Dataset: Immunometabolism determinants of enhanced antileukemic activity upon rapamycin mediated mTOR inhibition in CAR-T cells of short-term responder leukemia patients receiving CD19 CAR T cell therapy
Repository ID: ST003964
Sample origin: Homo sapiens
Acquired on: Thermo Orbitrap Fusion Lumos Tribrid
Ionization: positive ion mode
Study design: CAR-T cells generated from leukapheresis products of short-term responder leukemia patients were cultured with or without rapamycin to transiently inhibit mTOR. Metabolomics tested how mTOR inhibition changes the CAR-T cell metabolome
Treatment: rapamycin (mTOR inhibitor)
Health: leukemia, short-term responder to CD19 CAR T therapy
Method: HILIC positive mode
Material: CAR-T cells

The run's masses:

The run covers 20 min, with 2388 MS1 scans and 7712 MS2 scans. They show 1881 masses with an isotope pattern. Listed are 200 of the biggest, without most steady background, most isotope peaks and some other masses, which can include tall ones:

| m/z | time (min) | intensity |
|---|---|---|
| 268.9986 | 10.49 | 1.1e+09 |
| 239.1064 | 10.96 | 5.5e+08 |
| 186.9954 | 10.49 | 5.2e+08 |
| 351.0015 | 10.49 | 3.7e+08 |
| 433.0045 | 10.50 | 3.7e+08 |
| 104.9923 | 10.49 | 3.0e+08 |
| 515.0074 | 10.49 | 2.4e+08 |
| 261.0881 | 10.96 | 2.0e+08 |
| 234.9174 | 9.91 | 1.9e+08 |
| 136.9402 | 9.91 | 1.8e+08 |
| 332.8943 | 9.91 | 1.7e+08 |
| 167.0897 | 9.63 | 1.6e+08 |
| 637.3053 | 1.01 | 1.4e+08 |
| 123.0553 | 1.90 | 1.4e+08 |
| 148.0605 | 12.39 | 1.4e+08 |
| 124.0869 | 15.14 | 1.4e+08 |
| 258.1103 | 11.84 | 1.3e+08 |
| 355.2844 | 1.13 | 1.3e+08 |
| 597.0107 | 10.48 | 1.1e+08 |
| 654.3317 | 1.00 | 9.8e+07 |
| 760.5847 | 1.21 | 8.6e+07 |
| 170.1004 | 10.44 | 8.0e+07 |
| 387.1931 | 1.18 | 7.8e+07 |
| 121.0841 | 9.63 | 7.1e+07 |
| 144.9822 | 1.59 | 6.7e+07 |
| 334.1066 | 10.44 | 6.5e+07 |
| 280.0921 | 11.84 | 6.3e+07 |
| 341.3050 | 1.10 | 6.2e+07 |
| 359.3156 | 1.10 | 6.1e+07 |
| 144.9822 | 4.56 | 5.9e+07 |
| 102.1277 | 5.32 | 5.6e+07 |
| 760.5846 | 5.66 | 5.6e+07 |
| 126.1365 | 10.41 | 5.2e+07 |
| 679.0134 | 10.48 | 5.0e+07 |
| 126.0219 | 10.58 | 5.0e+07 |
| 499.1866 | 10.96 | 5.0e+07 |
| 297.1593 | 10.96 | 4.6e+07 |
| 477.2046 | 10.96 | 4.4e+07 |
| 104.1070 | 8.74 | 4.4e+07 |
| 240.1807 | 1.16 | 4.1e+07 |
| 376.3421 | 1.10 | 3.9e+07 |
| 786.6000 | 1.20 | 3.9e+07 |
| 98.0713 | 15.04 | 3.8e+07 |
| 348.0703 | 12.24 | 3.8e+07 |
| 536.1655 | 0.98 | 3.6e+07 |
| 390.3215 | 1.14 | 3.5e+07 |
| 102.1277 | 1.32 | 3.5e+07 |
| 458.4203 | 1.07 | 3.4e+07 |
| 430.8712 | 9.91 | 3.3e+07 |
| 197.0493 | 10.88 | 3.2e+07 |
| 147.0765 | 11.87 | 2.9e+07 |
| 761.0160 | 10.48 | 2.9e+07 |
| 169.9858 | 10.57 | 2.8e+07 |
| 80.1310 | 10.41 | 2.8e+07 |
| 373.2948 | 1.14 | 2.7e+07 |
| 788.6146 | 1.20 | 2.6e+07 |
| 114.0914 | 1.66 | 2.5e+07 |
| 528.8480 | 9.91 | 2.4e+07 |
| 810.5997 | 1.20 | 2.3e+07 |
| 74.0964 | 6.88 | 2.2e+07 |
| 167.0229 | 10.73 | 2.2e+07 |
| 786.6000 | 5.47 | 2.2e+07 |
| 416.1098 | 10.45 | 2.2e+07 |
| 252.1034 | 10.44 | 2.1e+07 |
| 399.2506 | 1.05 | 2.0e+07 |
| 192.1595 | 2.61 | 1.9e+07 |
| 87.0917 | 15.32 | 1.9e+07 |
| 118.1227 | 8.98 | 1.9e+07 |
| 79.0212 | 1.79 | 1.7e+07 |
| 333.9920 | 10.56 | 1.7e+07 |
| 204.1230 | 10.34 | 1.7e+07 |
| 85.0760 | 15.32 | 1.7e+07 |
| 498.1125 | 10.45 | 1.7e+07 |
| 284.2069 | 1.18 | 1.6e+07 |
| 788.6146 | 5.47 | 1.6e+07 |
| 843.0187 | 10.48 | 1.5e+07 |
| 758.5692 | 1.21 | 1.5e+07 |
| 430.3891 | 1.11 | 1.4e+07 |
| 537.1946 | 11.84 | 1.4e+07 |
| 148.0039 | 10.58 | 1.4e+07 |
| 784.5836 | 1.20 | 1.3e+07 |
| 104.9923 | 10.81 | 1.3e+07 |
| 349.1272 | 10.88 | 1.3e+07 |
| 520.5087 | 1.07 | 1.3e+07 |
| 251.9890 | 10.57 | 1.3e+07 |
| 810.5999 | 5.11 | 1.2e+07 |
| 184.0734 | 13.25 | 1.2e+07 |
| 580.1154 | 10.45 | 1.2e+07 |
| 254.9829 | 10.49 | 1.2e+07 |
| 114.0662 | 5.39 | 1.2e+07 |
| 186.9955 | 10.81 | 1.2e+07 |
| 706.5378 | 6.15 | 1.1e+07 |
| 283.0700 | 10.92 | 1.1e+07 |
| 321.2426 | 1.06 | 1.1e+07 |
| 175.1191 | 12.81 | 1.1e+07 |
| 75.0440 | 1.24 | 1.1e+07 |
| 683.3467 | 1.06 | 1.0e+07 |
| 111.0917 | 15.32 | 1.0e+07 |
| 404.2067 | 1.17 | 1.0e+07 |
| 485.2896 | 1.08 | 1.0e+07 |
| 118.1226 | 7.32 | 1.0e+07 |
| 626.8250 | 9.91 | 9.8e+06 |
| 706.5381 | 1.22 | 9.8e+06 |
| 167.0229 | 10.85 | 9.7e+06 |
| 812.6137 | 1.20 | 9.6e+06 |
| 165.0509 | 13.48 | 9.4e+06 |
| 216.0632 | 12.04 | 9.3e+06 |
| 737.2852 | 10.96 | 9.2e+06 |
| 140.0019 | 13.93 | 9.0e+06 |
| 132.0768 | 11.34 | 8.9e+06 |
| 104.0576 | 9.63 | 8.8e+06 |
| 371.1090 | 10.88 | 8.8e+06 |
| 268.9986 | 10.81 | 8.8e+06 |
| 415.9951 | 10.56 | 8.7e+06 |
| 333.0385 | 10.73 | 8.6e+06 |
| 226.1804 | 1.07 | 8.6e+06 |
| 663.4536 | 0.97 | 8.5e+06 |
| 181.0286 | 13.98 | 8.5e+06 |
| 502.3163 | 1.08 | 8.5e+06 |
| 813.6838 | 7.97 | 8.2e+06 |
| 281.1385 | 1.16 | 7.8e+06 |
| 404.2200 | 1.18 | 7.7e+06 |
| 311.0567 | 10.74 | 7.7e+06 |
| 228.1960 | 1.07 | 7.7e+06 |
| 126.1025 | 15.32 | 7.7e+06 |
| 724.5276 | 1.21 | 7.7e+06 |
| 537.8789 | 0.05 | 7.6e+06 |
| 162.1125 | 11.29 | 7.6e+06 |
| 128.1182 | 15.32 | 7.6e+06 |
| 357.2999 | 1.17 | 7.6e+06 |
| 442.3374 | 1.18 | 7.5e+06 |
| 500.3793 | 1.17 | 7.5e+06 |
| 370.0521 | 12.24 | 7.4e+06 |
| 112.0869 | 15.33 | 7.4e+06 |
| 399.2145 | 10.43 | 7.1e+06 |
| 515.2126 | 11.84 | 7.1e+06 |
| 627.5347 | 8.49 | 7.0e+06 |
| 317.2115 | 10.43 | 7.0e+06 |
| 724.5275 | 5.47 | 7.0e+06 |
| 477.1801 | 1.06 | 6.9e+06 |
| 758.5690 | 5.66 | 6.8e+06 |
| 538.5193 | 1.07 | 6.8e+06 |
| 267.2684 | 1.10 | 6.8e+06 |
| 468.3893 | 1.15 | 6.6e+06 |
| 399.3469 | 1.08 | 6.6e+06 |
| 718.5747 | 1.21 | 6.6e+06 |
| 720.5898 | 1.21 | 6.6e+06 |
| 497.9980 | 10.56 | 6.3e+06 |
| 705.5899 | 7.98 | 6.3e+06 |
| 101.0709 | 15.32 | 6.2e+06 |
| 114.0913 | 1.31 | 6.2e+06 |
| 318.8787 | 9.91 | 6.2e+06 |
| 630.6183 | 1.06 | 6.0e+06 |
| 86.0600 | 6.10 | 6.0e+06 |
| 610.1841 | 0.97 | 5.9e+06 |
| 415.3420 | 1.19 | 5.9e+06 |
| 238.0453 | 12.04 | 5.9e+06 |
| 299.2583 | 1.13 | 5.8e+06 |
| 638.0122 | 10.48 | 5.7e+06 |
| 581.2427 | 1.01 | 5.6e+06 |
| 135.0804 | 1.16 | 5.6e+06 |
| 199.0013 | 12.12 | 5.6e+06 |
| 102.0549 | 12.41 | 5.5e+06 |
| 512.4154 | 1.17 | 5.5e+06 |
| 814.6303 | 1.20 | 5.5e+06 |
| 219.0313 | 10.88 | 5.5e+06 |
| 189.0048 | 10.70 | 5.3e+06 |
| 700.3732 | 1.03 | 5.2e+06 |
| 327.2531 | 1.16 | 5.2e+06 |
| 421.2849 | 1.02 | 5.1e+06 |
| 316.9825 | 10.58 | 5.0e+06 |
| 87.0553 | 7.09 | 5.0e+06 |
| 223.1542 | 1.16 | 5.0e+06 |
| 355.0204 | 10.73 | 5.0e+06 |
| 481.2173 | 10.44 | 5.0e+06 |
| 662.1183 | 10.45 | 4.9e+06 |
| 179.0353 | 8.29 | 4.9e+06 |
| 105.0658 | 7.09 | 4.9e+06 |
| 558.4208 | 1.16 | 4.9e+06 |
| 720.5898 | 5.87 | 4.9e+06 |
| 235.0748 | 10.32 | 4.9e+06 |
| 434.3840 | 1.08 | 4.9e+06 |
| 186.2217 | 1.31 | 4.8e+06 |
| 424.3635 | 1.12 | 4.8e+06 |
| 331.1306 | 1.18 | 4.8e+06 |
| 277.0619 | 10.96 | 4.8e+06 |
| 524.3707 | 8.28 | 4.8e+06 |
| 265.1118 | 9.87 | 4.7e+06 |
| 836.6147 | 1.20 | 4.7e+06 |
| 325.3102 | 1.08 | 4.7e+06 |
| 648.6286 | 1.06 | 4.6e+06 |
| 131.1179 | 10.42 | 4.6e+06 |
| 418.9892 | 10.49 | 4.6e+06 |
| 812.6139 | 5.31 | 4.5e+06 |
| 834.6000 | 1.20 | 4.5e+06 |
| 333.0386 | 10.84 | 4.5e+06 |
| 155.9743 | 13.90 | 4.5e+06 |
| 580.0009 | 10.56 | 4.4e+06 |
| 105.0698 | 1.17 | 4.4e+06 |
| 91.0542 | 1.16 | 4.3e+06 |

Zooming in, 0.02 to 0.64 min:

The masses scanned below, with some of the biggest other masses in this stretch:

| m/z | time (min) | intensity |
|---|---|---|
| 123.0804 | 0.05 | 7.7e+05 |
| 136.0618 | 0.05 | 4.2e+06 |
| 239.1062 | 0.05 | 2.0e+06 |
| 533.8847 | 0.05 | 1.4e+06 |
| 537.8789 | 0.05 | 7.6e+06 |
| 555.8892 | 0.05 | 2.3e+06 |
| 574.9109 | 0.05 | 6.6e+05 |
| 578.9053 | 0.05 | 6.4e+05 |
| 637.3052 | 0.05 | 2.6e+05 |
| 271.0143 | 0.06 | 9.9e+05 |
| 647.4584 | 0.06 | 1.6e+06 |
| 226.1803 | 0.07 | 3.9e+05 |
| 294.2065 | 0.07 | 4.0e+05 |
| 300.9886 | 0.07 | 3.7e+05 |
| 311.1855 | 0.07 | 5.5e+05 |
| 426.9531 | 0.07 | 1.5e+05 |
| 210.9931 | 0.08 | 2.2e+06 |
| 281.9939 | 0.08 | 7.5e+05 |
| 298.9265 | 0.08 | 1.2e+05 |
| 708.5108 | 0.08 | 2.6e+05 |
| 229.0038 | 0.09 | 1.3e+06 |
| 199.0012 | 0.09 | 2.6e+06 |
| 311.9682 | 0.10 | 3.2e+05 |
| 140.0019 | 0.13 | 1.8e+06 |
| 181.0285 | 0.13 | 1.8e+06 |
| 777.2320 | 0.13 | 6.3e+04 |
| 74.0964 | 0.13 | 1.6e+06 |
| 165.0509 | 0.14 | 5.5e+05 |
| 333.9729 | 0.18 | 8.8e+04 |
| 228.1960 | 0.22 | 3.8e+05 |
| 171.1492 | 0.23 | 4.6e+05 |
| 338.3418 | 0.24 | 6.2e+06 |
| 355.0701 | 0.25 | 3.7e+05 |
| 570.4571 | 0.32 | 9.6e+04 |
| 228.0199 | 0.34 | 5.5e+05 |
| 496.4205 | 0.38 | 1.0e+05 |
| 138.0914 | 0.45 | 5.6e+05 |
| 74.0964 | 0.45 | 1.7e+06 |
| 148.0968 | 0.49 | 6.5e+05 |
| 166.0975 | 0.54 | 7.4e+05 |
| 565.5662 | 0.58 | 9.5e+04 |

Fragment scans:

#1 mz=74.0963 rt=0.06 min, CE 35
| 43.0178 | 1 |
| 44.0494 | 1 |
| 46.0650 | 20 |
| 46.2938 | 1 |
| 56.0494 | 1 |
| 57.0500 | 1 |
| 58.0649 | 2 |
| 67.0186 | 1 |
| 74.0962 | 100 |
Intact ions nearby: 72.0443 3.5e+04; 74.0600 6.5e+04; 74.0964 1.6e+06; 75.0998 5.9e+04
Composition C4H12N+; not identified further. Estimated probability 1.00. Class: Organonitrogen compounds. Possibly formed in the source.
Fragment ions: 44.0494: C2H6N+; 46.0650: C2H8N+; 58.0649: C3H8N+; 74.0962: C4H12N+ (precursor)

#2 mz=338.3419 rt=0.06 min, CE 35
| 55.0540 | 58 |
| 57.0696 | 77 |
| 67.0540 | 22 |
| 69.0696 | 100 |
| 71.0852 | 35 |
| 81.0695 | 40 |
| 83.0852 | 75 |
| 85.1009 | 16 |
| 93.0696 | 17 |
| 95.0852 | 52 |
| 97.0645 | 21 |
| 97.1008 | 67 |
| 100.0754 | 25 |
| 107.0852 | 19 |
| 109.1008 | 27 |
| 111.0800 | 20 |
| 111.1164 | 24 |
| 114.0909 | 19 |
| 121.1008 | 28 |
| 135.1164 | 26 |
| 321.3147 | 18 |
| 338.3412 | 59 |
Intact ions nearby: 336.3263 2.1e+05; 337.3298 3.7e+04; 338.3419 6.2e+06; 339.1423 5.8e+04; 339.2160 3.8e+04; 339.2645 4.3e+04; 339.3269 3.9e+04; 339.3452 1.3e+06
Ion C22H44NO+, likely [M+H]+ of C22H43NO; structure open. Estimated probability 0.93.
Fragment ions: 55.0540: C4H7+; 57.0696: C4H9+; 67.0540: C5H7+; 69.0696: C5H9+; 71.0852: C5H11+; 81.0695: C6H9+; 83.0852: C6H11+; 85.1009: C6H13+; 93.0696: C7H9+; 95.0852: C7H11+; 97.0645: C6H9O+; 97.1008: C7H13+; 100.0754: C5H10NO+; 107.0852: C8H11+; 109.1008: C8H13+; 111.0800: C7H11O+; 111.1164: C8H15+; 114.0909: C6H12NO+; 121.1008: C9H13+; 135.1164: C10H15+; 321.3147: C22H41O+; 338.3412: C22H44NO+ (precursor)

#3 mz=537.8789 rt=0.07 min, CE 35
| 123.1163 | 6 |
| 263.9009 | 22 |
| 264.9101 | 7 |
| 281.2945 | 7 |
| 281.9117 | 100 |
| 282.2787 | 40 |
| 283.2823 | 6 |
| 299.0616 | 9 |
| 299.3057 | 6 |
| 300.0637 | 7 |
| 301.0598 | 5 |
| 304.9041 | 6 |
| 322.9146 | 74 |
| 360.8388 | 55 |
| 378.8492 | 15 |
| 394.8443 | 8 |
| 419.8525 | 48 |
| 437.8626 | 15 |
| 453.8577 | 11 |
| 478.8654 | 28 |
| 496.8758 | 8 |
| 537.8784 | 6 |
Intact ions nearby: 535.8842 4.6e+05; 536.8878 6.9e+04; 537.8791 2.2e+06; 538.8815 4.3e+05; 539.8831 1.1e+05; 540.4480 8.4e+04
Likely inorganic or metal-containing ion. Estimated probability 0.80.

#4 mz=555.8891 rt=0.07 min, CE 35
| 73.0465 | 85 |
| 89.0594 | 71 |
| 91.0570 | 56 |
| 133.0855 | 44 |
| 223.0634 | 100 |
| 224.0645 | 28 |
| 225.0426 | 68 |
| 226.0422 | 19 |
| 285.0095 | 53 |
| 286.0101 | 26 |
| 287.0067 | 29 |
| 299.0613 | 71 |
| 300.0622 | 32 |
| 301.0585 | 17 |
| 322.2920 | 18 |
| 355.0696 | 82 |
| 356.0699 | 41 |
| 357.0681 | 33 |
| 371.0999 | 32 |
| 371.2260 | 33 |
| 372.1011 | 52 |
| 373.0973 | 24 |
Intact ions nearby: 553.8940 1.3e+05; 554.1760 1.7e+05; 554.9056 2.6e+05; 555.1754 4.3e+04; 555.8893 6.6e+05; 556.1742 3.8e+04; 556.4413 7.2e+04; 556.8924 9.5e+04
Likely siloxane background ion. Estimated probability 0.95.

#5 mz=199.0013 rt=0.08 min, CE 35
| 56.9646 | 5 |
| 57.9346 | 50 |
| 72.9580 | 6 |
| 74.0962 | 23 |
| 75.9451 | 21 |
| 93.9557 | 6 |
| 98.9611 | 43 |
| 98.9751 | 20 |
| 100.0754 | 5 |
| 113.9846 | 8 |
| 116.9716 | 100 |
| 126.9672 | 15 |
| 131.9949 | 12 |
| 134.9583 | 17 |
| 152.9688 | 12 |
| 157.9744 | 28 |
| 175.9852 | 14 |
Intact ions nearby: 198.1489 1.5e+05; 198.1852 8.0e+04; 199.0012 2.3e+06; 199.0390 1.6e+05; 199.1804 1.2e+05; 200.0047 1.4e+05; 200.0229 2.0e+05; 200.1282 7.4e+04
Likely inorganic or metal-containing ion. Estimated probability 0.80.

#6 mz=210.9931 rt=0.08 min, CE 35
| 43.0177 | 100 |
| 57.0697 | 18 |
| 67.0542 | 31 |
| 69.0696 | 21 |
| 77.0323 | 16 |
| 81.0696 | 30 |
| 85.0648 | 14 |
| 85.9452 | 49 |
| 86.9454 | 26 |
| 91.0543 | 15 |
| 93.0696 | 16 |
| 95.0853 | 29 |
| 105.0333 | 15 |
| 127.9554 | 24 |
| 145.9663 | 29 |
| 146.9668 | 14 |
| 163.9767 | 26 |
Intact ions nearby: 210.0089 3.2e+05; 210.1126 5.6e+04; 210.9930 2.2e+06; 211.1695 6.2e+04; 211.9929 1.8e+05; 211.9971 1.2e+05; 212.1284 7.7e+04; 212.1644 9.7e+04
Unassigned.

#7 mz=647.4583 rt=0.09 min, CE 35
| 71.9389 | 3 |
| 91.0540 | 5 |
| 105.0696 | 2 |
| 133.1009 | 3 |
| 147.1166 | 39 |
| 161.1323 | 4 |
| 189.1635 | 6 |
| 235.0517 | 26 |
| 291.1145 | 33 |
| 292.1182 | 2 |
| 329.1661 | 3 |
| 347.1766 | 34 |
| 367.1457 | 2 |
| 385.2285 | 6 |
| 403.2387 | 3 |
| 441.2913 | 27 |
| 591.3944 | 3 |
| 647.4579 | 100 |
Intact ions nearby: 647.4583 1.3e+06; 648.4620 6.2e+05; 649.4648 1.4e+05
[M+H]+ of C42H63O3P; a weak lead is Irgafos 168, CC(C)(C)c1ccc(OP(Oc2ccc(C(C)(C)C)cc2C(C)(C)C)Oc2ccc(C(C)(C)C)cc2C(C)(C)C)c(C(C)(C)C)c1 or something close to it. Estimated probability 0.62.
Structure candidates for C42H63O3P [M+H]+, most likely first: Irgafos 168, CC(C)(C)c1ccc(OP(Oc2ccc(C(C)(C)C)cc2C(C)(C)C)Oc2ccc(C(C)(C)C)cc2C(C)(C)C)c(C(C)(C)C)c1 (0.31); tris(3,5-ditert-butylphenyl) phosphite, CC(C)(C)c1cc(OP(Oc2cc(C(C)(C)C)cc(C(C)(C)C)c2)Oc2cc(C(C)(C)C)cc(C(C)(C)C)c2)cc(C(C)(C)C)c1 (0.04); something else (0.65)
Fragment ions: 91.0540: C7H7+; 105.0696: C8H9+; 133.1009: C10H13+; 147.1166: C11H15+; 161.1323: C12H17+; 189.1635: C14H21+; 235.0517: C12H12O3P+; 291.1145: C16H20O3P+; 347.1766: C20H28O3P+; 367.1457: C22H24O3P+; 403.2387: C24H36O3P+; 591.3944: C38H56O3P+; 647.4579: C42H64O3P+ (precursor)

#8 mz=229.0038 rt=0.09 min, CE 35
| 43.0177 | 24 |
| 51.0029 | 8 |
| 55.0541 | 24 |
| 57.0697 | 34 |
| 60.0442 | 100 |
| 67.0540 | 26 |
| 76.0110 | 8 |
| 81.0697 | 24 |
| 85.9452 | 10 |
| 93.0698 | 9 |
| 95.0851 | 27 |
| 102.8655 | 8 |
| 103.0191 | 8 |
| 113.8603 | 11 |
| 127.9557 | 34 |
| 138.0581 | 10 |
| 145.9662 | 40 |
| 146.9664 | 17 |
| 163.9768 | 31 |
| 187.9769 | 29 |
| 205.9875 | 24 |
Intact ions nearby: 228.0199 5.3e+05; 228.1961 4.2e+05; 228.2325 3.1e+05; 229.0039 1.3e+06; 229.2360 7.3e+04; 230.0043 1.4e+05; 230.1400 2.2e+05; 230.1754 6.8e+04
No annotation.

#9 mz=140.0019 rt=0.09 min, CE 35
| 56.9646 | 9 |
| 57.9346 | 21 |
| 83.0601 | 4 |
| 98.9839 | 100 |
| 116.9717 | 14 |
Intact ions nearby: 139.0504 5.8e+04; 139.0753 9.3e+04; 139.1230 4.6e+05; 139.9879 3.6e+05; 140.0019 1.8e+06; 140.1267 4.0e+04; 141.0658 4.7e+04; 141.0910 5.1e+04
Likely inorganic or metal-containing ion. Estimated probability 0.80.

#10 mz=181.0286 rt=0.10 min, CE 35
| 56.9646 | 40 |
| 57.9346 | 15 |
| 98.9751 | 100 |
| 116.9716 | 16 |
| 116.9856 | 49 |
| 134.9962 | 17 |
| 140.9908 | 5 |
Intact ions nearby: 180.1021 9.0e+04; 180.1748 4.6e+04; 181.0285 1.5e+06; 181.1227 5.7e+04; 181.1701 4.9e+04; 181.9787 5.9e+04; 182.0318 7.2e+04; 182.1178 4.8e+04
Likely inorganic or metal-containing ion. Estimated probability 0.80.

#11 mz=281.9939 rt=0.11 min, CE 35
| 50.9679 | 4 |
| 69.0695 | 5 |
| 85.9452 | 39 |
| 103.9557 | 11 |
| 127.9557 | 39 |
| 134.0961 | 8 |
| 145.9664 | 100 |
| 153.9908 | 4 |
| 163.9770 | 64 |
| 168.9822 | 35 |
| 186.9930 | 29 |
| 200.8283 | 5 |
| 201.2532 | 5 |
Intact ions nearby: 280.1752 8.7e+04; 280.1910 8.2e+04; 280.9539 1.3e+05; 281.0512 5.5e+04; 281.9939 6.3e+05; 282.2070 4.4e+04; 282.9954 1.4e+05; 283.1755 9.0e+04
Likely inorganic or metal-containing ion. Estimated probability 0.80.

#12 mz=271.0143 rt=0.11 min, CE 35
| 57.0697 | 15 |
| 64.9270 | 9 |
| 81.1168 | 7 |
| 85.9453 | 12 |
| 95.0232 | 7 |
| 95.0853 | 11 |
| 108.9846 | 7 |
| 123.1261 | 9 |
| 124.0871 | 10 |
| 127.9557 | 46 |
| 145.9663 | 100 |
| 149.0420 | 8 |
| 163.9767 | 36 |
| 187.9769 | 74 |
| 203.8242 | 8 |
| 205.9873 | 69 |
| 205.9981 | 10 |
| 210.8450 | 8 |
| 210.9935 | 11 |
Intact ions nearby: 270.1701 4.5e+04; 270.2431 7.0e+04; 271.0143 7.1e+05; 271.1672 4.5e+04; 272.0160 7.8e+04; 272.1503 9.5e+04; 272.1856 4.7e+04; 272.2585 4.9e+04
Likely inorganic or metal-containing ion. Estimated probability 0.80.

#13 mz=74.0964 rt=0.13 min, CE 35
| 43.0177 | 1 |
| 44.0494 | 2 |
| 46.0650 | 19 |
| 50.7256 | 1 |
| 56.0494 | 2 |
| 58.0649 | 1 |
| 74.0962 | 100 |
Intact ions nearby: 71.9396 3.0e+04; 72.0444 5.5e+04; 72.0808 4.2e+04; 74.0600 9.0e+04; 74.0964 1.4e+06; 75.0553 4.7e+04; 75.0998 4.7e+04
Composition C4H12N+; not identified further. Possibly formed in the source. Estimated probability 1.00.
Fragment ions: 44.0494: C2H6N+; 46.0650: C2H8N+; 58.0649: C3H8N+; 74.0962: C4H12N+ (precursor)

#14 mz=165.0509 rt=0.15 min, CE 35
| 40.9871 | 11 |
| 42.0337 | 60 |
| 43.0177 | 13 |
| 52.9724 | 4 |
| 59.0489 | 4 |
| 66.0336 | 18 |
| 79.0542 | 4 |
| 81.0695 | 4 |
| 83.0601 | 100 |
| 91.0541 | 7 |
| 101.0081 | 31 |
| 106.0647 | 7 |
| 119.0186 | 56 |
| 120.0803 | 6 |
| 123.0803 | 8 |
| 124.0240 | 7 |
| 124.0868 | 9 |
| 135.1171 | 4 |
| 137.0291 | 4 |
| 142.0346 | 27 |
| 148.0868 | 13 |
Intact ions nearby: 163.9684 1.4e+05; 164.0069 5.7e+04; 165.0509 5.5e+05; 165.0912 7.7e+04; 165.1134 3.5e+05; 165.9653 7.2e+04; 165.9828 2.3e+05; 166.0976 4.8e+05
Fragments with one fitting formula: 43.0177 C2H3O+. The spectrum may be mixed.

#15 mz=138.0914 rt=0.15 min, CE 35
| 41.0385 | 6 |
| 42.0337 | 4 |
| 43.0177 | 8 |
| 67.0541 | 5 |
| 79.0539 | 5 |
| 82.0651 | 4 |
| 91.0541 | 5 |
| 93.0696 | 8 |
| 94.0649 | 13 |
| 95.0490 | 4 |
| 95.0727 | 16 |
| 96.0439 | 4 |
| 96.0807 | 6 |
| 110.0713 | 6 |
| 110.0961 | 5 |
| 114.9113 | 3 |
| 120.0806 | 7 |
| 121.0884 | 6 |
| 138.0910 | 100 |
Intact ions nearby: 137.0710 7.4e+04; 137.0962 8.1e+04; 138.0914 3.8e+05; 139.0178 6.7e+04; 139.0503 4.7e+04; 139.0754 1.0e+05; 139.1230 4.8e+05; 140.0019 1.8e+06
Composition C8H12NO+; not identified further. Estimated probability 0.99.
Fragment ions: 41.0385: C3H5+; 42.0337: C2H4N+; 43.0177: C2H3O+; 67.0541: C5H7+; 79.0539: C6H7+; 82.0651: C5H8N+; 91.0541: C7H7+; 93.0696: C7H9+; 94.0649: C6H8N+; 95.0490: C6H7O+; 96.0439: C5H6NO+; 96.0807: C6H10N+; 110.0961: C7H12N+; 120.0806: C8H10N+; 121.0884: C8H11N+•; 138.0910: C8H12NO+ (precursor)

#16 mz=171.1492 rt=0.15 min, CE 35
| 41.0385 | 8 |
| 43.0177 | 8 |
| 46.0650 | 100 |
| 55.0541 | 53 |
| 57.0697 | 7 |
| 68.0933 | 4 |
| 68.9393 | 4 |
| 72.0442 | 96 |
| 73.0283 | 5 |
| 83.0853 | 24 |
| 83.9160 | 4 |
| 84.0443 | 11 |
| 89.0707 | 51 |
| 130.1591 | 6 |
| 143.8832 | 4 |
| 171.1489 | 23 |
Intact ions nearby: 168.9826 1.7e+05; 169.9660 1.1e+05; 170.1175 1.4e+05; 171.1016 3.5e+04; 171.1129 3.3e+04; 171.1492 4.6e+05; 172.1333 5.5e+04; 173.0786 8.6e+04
Tentatively 3-Cyclohexyl-1,1-dimethylurea, CN(C)C(=O)NC1CCCCC1 (C9H18N2O, [M+H]+). Estimated probability 0.50. Class: Organic carbonic acids and derivatives.
Structure candidates for C9H18N2O [M+H]+, most likely first: 3-Cyclohexyl-1,1-dimethylurea, CN(C)C(=O)NC1CCCCC1 (0.50); something else (0.50)
Fragment ions: 41.0385: C3H5+; 43.0177: C2H3O+; 46.0650: C2H8N+; 55.0541: C4H7+; 57.0697: C4H9+; 72.0442: C3H6NO+; 83.0853: C6H11+; 84.0443: C4H6NO+; 89.0707: C3H9N2O+; 171.1489: C9H19N2O+ (precursor)

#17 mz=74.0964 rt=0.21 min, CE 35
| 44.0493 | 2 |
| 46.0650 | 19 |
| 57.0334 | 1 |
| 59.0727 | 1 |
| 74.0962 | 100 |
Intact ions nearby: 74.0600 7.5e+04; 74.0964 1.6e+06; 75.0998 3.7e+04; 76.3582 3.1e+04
Composition C4H12N+; not identified further. Possibly formed in the source. Estimated probability 1.00.
Fragment ions: 44.0493: C2H6N+; 46.0650: C2H8N+; 74.0962: C4H12N+ (precursor)

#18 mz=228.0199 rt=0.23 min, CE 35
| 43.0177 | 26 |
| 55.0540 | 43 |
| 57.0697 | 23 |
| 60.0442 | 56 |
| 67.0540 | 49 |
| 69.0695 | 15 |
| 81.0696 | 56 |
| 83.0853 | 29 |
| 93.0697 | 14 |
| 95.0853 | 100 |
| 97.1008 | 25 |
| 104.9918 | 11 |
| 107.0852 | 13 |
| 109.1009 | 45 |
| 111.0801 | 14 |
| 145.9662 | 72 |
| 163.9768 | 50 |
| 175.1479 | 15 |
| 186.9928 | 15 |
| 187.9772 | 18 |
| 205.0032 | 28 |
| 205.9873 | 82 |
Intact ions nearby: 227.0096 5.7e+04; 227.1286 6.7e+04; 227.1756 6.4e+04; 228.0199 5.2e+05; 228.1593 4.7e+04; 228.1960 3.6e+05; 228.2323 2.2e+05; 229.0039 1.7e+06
Unassigned. The spectrum may be mixed.

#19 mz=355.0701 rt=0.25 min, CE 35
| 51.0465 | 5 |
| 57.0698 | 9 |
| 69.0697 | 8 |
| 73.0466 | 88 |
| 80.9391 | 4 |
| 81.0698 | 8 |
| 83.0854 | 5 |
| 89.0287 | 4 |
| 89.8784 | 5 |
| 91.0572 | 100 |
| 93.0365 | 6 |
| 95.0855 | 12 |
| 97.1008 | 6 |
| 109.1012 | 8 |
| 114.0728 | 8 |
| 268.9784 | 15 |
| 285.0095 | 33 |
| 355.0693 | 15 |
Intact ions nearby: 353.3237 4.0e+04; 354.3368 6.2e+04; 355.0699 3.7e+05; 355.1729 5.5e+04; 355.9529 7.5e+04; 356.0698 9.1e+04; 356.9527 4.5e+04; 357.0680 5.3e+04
Likely siloxane background ion. Estimated probability 0.95.

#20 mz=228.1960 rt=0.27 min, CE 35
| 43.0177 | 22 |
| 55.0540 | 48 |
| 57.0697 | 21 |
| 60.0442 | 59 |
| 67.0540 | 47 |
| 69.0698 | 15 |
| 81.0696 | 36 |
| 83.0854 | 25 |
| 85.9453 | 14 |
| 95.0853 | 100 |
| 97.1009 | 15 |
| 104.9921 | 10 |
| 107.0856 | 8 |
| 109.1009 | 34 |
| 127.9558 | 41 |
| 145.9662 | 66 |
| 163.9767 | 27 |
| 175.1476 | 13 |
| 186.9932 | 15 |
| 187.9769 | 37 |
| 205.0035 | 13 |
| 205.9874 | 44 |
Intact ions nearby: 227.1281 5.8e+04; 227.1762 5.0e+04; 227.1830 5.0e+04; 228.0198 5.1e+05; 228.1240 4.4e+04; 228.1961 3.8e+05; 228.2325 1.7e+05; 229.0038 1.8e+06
Best ion formula, uncertain: C13H26NO2+. Estimated probability 0.85. The spectrum may be mixed.
Fragment ions: 43.0177: C2H3O+; 55.0540: C4H7+; 57.0697: C4H9+; 60.0442: C2H6NO+; 67.0540: C5H7+; 69.0698: C5H9+; 81.0696: C6H9+; 83.0854: C6H11+; 95.0853: C7H11+; 97.1009: C7H13+; 107.0856: C8H11+; 109.1009: C8H13+; 175.1476: C13H19+

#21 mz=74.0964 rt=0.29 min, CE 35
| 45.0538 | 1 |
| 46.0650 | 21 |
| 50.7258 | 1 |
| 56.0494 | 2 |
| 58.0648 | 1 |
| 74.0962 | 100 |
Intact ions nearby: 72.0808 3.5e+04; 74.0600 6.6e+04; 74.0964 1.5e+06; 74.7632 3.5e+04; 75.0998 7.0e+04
Composition C4H12N+; not identified further. Estimated probability 1.00. Class: Organonitrogen compounds. Possibly formed in the source.
Fragment ions: 46.0650: C2H8N+; 58.0648: C3H8N+; 74.0962: C4H12N+ (precursor)

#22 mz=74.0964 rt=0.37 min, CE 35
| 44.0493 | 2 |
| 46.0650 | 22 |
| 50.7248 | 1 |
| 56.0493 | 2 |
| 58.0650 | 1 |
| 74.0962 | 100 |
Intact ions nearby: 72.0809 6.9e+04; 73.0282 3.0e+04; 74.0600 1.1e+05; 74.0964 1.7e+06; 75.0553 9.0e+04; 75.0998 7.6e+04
Composition C4H12N+; not identified further. Possibly formed in the source. Estimated probability 1.00.
Fragment ions: 44.0493: C2H6N+; 46.0650: C2H8N+; 58.0650: C3H8N+; 74.0962: C4H12N+ (precursor)

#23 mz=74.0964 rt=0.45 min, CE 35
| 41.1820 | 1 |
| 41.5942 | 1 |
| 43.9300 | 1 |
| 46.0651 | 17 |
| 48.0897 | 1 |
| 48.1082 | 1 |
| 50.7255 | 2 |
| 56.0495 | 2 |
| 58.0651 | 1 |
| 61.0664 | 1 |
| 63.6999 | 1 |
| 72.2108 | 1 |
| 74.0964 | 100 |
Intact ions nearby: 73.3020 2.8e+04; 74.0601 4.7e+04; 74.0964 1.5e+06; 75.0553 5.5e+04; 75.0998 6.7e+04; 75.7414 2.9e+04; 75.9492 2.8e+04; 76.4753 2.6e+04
Composition C4H12N+; not identified further. Estimated probability 1.00. Class: Organonitrogen compounds. Possibly formed in the source.
Fragment ions: 46.0651: C2H8N+; 58.0651: C3H8N+; 74.0964: C4H12N+ (precursor)

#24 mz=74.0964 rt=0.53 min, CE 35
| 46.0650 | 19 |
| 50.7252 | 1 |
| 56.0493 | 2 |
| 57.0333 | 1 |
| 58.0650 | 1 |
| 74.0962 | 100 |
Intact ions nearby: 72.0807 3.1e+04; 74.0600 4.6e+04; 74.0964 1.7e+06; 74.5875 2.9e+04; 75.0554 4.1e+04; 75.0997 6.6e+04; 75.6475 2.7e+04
Composition C4H12N+; not identified further. Possibly formed in the source. Estimated probability 1.00.
Fragment ions: 46.0650: C2H8N+; 58.0650: C3H8N+; 74.0962: C4H12N+ (precursor)

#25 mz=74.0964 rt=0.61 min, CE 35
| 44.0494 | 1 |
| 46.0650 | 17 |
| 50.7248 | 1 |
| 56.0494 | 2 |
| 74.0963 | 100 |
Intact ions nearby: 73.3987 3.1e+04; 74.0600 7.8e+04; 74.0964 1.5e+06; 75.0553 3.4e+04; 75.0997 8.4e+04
Composition C4H12N+; not identified further. Possibly formed in the source. Estimated probability 1.00.
Fragment ions: 44.0494: C2H6N+; 46.0650: C2H8N+; 74.0963: C4H12N+ (precursor)

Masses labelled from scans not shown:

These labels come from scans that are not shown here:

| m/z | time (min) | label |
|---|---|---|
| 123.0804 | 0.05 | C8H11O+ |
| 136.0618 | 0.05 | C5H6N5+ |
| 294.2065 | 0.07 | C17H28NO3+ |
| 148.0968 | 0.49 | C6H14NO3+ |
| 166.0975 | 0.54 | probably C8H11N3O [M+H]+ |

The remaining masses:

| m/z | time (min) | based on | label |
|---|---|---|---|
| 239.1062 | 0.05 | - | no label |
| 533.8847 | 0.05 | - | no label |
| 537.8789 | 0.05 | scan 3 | probably an inorganic or metal-containing ion |
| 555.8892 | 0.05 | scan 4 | probably a siloxane background ion |
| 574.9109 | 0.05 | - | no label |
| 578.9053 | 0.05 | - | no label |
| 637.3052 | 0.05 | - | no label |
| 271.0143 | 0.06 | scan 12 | probably an inorganic or metal-containing ion |
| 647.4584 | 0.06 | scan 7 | tentatively Irgafos 168 or an isomer, C42H63O3P [M+H]+, usually a lab contaminant |
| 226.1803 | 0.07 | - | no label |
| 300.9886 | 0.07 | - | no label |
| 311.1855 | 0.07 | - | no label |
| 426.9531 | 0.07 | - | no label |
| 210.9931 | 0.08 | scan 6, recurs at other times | no label (perhaps background, or a peak's tail) |
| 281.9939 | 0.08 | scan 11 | probably an inorganic or metal-containing ion |
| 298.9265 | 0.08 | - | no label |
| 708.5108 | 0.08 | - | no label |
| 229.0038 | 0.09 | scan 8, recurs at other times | no label (perhaps background, or a peak's tail) |
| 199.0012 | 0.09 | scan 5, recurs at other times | probably an inorganic or metal-containing ion (perhaps background, or a peak's tail) |
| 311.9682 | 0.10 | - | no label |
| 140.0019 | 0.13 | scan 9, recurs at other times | probably an inorganic or metal-containing ion (perhaps background, or a peak's tail) |
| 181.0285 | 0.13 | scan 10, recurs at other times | probably an inorganic or metal-containing ion (perhaps background, or a peak's tail) |
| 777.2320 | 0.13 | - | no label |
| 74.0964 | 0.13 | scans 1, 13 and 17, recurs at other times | C4H12N+ (perhaps background, or a peak's tail) |
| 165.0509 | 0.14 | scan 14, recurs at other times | no label (perhaps background, or a peak's tail) |
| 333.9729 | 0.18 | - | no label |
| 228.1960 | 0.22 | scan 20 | tentatively C13H26NO2+ (the spectrum may be mixed) |
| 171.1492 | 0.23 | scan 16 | tentatively 3-Cyclohexyl-1,1-dimethylurea, C9H18N2O [M+H]+ |
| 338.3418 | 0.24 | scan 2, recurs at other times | probably C22H43NO [M+H]+ (perhaps background, or a peak's tail) |
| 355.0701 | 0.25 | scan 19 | probably a siloxane background ion |
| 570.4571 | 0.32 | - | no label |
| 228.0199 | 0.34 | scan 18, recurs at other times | no label (perhaps background, or a peak's tail) |
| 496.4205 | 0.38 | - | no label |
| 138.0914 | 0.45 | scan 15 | C8H12NO+ |
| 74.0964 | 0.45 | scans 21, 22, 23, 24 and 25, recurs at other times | C4H12N+ (perhaps background, or a peak's tail) |
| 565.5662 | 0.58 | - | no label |